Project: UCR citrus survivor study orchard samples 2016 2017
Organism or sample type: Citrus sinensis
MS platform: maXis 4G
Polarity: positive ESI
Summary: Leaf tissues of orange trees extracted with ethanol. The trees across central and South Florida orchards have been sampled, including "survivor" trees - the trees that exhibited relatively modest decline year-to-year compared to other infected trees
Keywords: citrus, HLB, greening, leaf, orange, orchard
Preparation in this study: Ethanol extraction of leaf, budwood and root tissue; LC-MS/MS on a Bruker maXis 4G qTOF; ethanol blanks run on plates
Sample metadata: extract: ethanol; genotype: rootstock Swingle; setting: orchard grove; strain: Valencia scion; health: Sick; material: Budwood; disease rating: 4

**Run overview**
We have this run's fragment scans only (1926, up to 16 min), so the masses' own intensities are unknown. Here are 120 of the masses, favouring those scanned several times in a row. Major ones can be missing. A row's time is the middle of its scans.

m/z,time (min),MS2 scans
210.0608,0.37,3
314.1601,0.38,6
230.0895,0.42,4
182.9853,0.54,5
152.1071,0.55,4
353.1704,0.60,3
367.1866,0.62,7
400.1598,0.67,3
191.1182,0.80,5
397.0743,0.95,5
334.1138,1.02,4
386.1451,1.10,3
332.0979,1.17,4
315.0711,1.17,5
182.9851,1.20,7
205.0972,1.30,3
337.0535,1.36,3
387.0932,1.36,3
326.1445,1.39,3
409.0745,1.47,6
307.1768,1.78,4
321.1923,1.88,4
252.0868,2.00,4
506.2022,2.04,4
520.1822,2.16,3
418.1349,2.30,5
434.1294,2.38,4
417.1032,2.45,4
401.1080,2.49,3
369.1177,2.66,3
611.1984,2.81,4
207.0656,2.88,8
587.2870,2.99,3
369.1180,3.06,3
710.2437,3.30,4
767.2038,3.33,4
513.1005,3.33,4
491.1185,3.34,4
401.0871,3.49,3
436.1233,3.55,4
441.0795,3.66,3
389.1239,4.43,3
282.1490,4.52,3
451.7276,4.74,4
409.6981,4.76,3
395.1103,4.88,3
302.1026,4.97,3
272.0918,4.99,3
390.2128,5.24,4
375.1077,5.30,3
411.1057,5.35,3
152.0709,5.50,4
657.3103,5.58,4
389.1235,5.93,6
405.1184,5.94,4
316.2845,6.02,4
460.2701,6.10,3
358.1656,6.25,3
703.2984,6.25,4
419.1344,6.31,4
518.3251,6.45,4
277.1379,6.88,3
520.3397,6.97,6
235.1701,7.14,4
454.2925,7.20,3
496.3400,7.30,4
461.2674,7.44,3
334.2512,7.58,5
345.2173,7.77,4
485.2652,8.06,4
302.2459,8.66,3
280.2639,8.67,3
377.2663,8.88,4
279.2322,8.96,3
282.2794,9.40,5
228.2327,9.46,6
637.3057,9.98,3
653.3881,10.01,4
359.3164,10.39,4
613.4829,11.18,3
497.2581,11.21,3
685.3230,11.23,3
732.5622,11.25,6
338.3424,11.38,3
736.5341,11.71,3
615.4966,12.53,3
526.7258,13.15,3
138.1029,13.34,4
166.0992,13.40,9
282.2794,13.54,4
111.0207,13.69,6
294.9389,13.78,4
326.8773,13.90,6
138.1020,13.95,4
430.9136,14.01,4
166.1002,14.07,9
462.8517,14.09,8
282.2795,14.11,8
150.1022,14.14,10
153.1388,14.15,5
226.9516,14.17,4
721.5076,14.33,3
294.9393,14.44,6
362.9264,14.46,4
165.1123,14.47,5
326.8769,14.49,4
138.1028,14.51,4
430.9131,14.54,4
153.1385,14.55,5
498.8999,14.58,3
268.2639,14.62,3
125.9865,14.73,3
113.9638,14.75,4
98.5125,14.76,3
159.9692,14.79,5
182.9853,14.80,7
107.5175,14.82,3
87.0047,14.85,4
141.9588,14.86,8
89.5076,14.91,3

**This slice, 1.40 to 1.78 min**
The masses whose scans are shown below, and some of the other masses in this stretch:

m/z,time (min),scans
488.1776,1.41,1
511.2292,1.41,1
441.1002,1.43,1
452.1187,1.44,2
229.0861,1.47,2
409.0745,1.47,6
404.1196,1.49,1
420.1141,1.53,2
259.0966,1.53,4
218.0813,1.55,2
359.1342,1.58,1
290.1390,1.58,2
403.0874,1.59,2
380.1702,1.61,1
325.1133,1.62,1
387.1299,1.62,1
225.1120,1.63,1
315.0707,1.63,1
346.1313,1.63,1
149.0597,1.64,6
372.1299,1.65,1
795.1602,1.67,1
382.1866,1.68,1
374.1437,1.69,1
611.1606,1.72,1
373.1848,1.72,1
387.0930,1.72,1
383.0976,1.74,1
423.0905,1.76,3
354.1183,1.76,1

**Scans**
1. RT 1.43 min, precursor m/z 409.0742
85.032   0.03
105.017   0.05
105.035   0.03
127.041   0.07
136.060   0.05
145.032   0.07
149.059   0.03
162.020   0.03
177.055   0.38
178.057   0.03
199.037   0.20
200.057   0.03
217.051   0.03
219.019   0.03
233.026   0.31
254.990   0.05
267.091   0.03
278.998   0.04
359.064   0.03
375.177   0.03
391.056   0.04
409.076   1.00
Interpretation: Ion C16H18NaO11+, likely [M+Na]+ of C16H18O11; structure open. (p = 0.71). Class: Organooxygen compounds.
Chance of each structure for C16H18O11 [M+Na]+: O-Feruloylgalactaric acid, COc1cc(C=CC(=O)OC(C(=O)O)C(O)C(O)C(O)C(=O)O)ccc1O 0.18; other 0.82
Peak assignments: 105.017 = C3H5O4+; 177.055 = C10H9O3+; 199.037 = C10H8NaO3+; 217.051 = C12H9O4+; 233.026 = C6H10NaO8+; 359.064 = C14H15O11+ loss of C2H3Na; 409.076 = C16H18NaO11+ (precursor)

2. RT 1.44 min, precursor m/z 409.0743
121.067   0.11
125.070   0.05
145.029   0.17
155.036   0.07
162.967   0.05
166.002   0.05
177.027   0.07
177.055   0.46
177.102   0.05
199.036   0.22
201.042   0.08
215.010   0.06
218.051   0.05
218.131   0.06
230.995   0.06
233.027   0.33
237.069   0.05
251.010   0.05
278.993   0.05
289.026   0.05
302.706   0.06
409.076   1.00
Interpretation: [M+Na]+ of C16H18O11, probably O-Feruloylgalactaric acid, COc1cc(C=CC(=O)OC(C(=O)O)C(O)C(O)C(O)C(=O)O)ccc1O. (p = 0.80). Class: Organooxygen compounds. This scan alone may not settle the call.
Chance of each structure for C16H18O11 [M+Na]+: O-Feruloylgalactaric acid, COc1cc(C=CC(=O)OC(C(=O)O)C(O)C(O)C(O)C(=O)O)ccc1O 0.80; other 0.20
Peak assignments: 145.029 = C9H5O2+; 177.055 = C10H9O3+ feruloyl acylium; 199.036 = C10H8NaO3+; 233.027 = C6H10NaO8+; 409.076 = C16H18NaO11+ (precursor)

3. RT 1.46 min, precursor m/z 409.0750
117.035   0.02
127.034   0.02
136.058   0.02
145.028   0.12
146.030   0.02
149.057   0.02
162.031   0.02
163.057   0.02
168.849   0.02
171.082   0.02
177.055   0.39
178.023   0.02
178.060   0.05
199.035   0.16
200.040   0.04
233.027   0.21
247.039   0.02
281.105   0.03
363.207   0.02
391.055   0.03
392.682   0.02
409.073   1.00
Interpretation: [M+Na]+ of C16H18O11, probably O-Feruloylgalactaric acid, COc1cc(C=CC(=O)OC(C(=O)O)C(O)C(O)C(O)C(=O)O)ccc1O. (p = 0.81). Class: Organooxygen compounds.
Chance of each structure for C16H18O11 [M+Na]+: O-Feruloylgalactaric acid, COc1cc(C=CC(=O)OC(C(=O)O)C(O)C(O)C(O)C(=O)O)ccc1O 0.81; other 0.19
Peak assignments: 145.028 = C9H5O2+; 149.057 = C7H10NaO2+; 171.082 = C12H11O+; 177.055 = C10H9O3+ feruloyl acylium; 233.027 = C6H10NaO8+; 409.073 = C16H18NaO11+ (precursor)

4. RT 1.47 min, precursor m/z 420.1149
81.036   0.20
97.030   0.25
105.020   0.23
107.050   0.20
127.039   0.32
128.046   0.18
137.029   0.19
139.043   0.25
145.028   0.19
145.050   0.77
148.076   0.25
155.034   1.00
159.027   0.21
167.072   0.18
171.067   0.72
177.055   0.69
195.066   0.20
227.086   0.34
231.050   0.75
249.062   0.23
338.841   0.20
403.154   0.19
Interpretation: Ion formula probably C16H22NO12+. This scan alone may not settle the call. (p = 0.71).
Peak assignments: 105.020 = C3H5O4+; 107.050 = C7H7O+; 127.039 = C6H7O3+; 145.028 = C9H5O2+; 145.050 = C6H9O4+; 155.034 = C7H7O4+; 171.067 = C8H11O4+; 177.055 = C10H9O3+; 195.066 = C10H11O4+; 231.050 = C9H11O7+; 249.062 = C9H13O8+

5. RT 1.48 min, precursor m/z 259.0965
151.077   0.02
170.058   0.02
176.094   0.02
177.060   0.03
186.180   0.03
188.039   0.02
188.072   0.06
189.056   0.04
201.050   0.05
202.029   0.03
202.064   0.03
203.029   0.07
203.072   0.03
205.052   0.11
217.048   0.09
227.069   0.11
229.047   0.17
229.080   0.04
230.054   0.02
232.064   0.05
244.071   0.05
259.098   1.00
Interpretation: Ion formula probably C15H15O4+.

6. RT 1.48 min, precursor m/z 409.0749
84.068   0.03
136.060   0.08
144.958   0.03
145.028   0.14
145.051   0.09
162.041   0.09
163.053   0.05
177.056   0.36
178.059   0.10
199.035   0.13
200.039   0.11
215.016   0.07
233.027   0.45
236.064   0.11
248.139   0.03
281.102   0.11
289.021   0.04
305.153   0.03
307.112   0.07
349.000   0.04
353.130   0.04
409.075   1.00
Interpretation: Ion formula probably C16H18NaO11+. (p = 0.70).
Chance of each structure for C16H18O11 [M+Na]+: O-Feruloylgalactaric acid, COc1cc(C=CC(=O)OC(C(=O)O)C(O)C(O)C(O)C(=O)O)ccc1O 0.14; other 0.86
Peak assignments: 145.028 = C9H5O2+; 145.051 = C6H9O4+; 177.056 = C10H9O3+; 215.016 = C6H8NaO7+; 233.027 = C6H10NaO8+; 289.021 = C10H9O10+; 409.075 = C16H18NaO11+ (precursor)

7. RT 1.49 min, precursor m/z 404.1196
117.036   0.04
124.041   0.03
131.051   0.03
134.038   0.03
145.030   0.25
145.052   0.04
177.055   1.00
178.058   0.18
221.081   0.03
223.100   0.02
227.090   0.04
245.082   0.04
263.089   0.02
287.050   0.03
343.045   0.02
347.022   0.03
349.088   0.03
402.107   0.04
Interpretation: Comes out with scan 2, and the two masses fit one molecule, C16H18O11, as [M+Na]+ there and [M+NH4]+ here. [M+NH4]+ of C16H18O11, probably O-Feruloylgalactaric acid, COc1cc(C=CC(=O)OC(C(=O)O)C(O)C(O)C(O)C(=O)O)ccc1O. (p = 0.78).
Chance of each structure for C16H18O11 [M+NH4]+: O-Feruloylgalactaric acid, COc1cc(C=CC(=O)OC(C(=O)O)C(O)C(O)C(O)C(=O)O)ccc1O 0.78; other 0.22
Peak assignments: 145.030 = C9H5O2+; 177.055 = C10H9O3+ feruloyl acylium

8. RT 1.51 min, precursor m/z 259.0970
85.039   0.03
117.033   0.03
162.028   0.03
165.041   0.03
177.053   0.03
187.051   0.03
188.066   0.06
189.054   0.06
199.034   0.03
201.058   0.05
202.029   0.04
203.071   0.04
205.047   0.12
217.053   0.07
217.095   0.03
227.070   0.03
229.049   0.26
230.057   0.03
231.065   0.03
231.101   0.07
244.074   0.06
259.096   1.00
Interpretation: Composition C15H15O4+; not identified further. (p = 0.98).
Chance of each structure for C15H14O4 [M+H]+: 5-Methoxyseselin, COc1cc2c(c3oc(=O)ccc13)C=CC(C)(C)O2 0.07; 9-methoxy-2,3,5-trimethylfuro[3,2-g]chromen-7-one, COc1c2oc(=O)cc(C)c2cc2c(C)c(C)oc12 0.04; other 0.89
Peak assignments: 117.033 = C8H5O+; 189.054 = C11H9O3+ loss of C4H6O; 203.071 = C12H11O3+ loss of C3H4O; 227.070 = C14H11O3+ loss of CH4O; 229.049 = C13H9O4+ loss of C2H6; 231.065 = C13H11O4+ loss of C2H4; 231.101 = C14H15O3+ loss of CO; 259.096 = C15H15O4+ (precursor)

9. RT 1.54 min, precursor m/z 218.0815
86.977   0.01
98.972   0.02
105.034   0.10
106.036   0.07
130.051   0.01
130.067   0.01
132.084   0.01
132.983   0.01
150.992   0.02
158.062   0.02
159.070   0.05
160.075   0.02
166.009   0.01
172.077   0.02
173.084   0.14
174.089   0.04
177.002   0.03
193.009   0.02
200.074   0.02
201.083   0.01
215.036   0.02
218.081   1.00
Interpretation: Composition C12H12NO3+; not identified further. This scan alone may not settle the call.

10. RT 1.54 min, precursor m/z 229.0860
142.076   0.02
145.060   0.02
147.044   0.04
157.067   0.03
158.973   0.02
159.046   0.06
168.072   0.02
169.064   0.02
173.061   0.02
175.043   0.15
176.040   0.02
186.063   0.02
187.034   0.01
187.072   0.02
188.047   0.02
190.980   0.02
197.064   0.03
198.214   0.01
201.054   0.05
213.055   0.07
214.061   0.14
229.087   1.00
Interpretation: Composition C14H13O3+; not identified further. This scan alone may not settle the call.

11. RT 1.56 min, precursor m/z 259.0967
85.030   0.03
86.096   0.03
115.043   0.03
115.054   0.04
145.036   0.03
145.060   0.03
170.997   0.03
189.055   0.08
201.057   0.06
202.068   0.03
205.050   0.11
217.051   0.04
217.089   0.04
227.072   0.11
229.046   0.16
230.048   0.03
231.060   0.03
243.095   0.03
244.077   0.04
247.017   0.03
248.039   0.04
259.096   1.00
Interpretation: Mass differences fit CH4O to 227.072, C3H6 to 217.051. Fragments with one fitting formula: 115.054 C9H7+, 86.096 C5H12N+.

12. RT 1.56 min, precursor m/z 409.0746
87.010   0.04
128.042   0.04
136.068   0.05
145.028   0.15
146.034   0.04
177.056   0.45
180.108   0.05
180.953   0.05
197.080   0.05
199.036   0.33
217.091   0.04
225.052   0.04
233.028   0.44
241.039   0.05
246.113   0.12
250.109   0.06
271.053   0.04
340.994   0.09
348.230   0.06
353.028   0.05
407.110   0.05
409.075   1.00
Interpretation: [M+Na]+ of C16H18O11, probably O-Feruloylgalactaric acid, COc1cc(C=CC(=O)OC(C(=O)O)C(O)C(O)C(O)C(=O)O)ccc1O. (p = 0.80). Class: Organooxygen compounds. This scan alone may not settle the call.
Chance of each structure for C16H18O11 [M+Na]+: O-Feruloylgalactaric acid, COc1cc(C=CC(=O)OC(C(=O)O)C(O)C(O)C(O)C(=O)O)ccc1O 0.80; other 0.20
Peak assignments: 145.028 = C9H5O2+; 177.056 = C10H9O3+ feruloyl acylium; 199.036 = C10H8NaO3+; 225.052 = C12H10NaO3+; 409.075 = C16H18NaO11+ (precursor)

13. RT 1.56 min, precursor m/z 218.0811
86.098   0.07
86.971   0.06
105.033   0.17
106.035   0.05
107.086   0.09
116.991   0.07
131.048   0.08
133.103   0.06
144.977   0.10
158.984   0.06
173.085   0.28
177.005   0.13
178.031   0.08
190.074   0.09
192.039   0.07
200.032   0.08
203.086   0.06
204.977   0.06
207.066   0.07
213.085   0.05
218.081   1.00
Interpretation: Composition C12H12NO3+; not identified further. This scan alone may not settle the call.

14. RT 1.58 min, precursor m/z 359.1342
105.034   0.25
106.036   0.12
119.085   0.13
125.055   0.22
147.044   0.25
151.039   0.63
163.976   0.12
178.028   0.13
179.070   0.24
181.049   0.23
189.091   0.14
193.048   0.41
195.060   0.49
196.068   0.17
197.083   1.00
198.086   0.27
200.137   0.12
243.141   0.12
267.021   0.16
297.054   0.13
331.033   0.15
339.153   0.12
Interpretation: Ion formula probably C16H23O9+. Some main peaks are unassigned, so the spectrum may be mixed.

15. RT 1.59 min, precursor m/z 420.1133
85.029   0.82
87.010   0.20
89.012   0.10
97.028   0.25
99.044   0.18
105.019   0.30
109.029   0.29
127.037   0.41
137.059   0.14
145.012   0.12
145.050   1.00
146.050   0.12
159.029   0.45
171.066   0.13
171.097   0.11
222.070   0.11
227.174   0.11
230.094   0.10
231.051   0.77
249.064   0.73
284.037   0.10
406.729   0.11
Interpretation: Ion formula probably C16H22NO12+. (p = 0.60).
Peak assignments: 85.029 = C4H5O2+; 97.028 = C5H5O2+; 99.044 = C5H7O2+; 105.019 = C3H5O4+; 109.029 = C6H5O2+; 137.059 = C8H9O2+; 145.012 = C5H5O5+; 145.050 = C6H9O4+; 159.029 = C6H7O5+; 171.066 = C8H11O4+; 231.051 = C9H11O7+

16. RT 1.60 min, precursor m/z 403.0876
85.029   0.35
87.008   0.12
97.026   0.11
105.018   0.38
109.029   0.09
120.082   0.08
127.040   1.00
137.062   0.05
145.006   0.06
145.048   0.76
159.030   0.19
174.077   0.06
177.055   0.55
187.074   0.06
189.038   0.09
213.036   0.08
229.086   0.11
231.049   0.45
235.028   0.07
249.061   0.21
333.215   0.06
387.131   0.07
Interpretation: Ion C16H19O12+, likely [M+H]+ of C16H18O12; structure open. (p = 0.91).
Peak assignments: 85.029 = C4H5O2+; 87.008 = C3H3O3+; 105.018 = C3H5O4+; 109.029 = C6H5O2+; 127.040 = C6H7O3+; 145.048 = C6H9O4+; 159.030 = C6H7O5+; 177.055 = C10H9O3+; 229.086 = C14H13O3+; 231.049 = C9H11O7+; 249.061 = C9H13O8+

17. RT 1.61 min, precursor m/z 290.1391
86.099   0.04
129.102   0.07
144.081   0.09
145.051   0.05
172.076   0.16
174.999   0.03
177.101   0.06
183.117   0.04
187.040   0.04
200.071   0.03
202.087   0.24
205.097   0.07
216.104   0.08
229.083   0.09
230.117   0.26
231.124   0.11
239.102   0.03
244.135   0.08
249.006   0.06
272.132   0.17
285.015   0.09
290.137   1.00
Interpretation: Ion C16H20NO4+, likely [M+H]+ of C16H19NO4; structure open. (p = 0.81).
Peak assignments: 144.081 = C10H10N+; 145.051 = C6H9O4+; 172.076 = C11H10NO+; 183.117 = C14H15+; 187.040 = C11H7O3+; 200.071 = C12H10NO2+ loss of C4H10O2; 202.087 = C12H12NO2+ loss of C4H8O2; 216.104 = C13H14NO2+ loss of C3H6O2; 230.117 = C14H16NO2+ loss of C2H4O2; 244.135 = C15H18NO2+ loss of CH2O2; 290.137 = C16H20NO4+ (precursor)

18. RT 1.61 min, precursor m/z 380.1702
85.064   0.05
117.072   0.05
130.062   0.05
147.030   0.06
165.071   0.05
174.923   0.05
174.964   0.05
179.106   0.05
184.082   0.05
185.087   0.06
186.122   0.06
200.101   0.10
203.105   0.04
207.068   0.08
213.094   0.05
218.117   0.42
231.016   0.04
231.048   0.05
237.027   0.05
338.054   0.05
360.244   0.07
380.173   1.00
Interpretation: Ion C19H26NO7+, likely [M+H]+ of C19H25NO7; structure open. This scan alone may not settle the call. (p = 0.71).
Chance of each structure for C19H25NO7 [M+H]+: Bruceolline M, CC(C)(O)C(=O)Cc1cn(C2OC(CO)C(O)C(O)C2O)c2ccccc12 0.23; other 0.77
Peak assignments: 85.064 = C5H9O+; 147.030 = C5H7O5+; 165.071 = C13H9+; 179.106 = C11H15O2+; 184.082 = C5H14NO6+; 218.117 = C13H16NO2+; 380.173 = C19H26NO7+ (precursor)

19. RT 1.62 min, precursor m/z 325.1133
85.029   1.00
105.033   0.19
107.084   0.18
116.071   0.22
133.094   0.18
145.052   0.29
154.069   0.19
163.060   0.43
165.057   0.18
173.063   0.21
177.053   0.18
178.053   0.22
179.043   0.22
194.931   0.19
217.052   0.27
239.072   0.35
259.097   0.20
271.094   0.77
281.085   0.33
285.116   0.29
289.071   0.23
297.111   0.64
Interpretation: Mass differences fit C6H10O5 to 163.060, C6H12O6 to 145.052. Fragments with one fitting formula: 116.071 C5H10NO2+, 85.029 C4H5O2+.

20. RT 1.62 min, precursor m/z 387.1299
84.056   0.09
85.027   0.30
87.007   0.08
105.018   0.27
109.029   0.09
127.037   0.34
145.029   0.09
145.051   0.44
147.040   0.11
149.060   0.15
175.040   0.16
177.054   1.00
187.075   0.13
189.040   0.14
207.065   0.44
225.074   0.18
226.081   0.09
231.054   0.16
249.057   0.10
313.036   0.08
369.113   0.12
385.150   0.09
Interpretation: Mass differences fit C6H12O6 to 207.065. Fragments with one fitting formula: 105.018 C3H5O4+, 87.007 C3H3O3+. Ranked ion formulas (unconfirmed): C18H19N4O6+, score 0.17.

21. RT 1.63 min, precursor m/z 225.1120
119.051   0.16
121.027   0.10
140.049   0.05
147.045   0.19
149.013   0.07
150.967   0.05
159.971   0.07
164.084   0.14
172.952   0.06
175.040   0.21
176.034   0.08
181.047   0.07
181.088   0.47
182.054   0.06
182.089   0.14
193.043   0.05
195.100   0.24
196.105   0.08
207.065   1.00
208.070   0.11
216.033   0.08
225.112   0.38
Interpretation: Ion formula probably C12H17O4+. This scan alone may not settle the call.

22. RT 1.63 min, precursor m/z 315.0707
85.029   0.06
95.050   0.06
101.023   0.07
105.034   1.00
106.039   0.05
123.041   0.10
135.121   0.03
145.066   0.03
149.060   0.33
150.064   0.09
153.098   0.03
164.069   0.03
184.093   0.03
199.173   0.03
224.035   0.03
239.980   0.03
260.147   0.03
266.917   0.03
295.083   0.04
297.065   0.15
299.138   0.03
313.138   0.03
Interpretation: Composition C13H15O9+; not identified further. This ion alone may not settle the call. (p = 0.93).
Peak assignments: 85.029 = C4H5O2+; 95.050 = C6H7O+; 101.023 = C4H5O3+; 105.034 = C7H5O+; 149.060 = C9H9O2+

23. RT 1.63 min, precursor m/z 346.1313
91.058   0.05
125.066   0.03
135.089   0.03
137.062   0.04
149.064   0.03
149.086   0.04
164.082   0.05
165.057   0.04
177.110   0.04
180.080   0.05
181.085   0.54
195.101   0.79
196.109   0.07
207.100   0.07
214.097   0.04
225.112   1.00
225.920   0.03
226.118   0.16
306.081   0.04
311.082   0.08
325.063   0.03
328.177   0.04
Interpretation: Ion formula probably C15H24NO6S+. (p = 0.61).
Peak assignments: 91.058 = C4H11S+; 165.057 = C6H13O3S+; 180.080 = C13H10N+; 181.085 = C10H13O3+; 195.101 = C11H15O3+; 225.112 = C12H17O4+

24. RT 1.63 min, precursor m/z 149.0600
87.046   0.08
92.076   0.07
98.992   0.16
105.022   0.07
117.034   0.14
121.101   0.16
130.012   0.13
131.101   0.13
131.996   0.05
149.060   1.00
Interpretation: Ion formula probably C9H9O2+. This scan alone may not settle the call.

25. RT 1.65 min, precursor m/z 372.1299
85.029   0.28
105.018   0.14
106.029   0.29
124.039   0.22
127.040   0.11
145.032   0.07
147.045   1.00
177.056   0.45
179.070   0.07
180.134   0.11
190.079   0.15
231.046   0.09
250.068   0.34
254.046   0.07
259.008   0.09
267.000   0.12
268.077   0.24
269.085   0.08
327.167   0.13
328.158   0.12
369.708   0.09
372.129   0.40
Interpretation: Ion C16H22NO9+, likely [M+H]+ of C16H21NO9; structure open. This scan alone may not settle the call. (p = 0.90).
Chance of each structure for C16H21NO9 [M+H]+: CC(C)(OC1OC(COC(=O)c2cccnc2)C(O)C(O)C1O)C(=O)O (in silico) 0.12; other 0.88
Peak assignments: 85.029 = C4H5O2+; 105.018 = C3H5O4+; 106.029 = C6H4NO+; 124.039 = C6H6NO2+; 127.040 = C6H7O3+; 147.045 = C9H7O2+; 177.056 = C10H9O3+; 179.070 = C10H11O3+; 254.046 = C14H8NO4+; 259.008 = C9H7O9+; 269.085 = C9H17O9+; 372.129 = C16H22NO9+ (precursor)

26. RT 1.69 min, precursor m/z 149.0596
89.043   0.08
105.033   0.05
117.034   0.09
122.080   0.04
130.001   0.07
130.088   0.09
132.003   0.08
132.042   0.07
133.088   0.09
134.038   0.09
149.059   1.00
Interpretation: Ion formula probably C9H9O2+.

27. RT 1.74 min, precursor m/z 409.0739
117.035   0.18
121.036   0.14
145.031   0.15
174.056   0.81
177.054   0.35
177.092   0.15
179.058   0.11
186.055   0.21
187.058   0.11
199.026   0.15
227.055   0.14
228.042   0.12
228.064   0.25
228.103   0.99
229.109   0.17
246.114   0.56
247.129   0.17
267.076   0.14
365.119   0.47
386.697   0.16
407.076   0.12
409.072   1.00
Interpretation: Ion formula probably C16H18NaO11+. This scan alone may not settle the call.

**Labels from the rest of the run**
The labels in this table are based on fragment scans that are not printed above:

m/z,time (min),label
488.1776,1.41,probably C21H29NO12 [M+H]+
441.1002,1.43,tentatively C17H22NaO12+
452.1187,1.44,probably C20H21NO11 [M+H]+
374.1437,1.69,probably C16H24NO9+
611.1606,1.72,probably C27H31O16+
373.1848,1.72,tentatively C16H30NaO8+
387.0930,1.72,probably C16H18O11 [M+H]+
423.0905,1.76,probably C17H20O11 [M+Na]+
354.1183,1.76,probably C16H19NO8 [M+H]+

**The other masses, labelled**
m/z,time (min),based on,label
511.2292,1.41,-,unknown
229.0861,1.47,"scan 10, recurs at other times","probably C14H13O3+ (perhaps background, or a peak's tail)"
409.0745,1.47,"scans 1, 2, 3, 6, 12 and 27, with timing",probably [M+Na]+ of the molecule that gives 404.1196 (likely O-Feruloylgalactaric acid)
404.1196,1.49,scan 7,"likely O-Feruloylgalactaric acid, C16H18O11 [M+NH4]+"
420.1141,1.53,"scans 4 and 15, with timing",probably [M+NH4]+ of the molecule that gives 403.0874 (C16H18O12)
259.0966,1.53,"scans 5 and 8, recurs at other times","tentatively C15H15O4+ (perhaps background, or a peak's tail)"
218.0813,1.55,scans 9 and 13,probably C12H12NO3+
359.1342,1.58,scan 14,tentatively C16H23O9+ (the spectrum may be mixed)
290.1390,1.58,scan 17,probably C16H19NO4 [M+H]+
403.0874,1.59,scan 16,probably C16H18O12 [M+H]+
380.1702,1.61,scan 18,probably C19H25NO7 [M+H]+
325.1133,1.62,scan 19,unknown
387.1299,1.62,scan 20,unknown
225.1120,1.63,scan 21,tentatively C12H17O4+
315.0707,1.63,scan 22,probably C13H15O9+
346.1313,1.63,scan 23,tentatively C15H24NO6S+
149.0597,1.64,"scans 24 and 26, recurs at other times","tentatively C9H9O2+ (perhaps background, or a peak's tail)"
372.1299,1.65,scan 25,probably C16H21NO9 [M+H]+
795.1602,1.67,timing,probably [2M+Na]+ of the molecule that gives 387.0930 (C16H18O11)
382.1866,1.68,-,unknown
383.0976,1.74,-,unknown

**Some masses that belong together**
- At 1.49 min, 2 masses probably come from one molecule, likely O-Feruloylgalactaric acid (C16H18O11): 404.1196 [M+NH4]+ and 409.0745 [M+Na]+.
- At 1.59 min, 2 masses probably come from one molecule, C16H18O12: 403.0874 [M+H]+ and 420.1141 [M+NH4]+.
- At 1.72 min, 2 masses probably come from one molecule, C16H18O11: 387.0930 [M+H]+ and 795.1602 [2M+Na]+.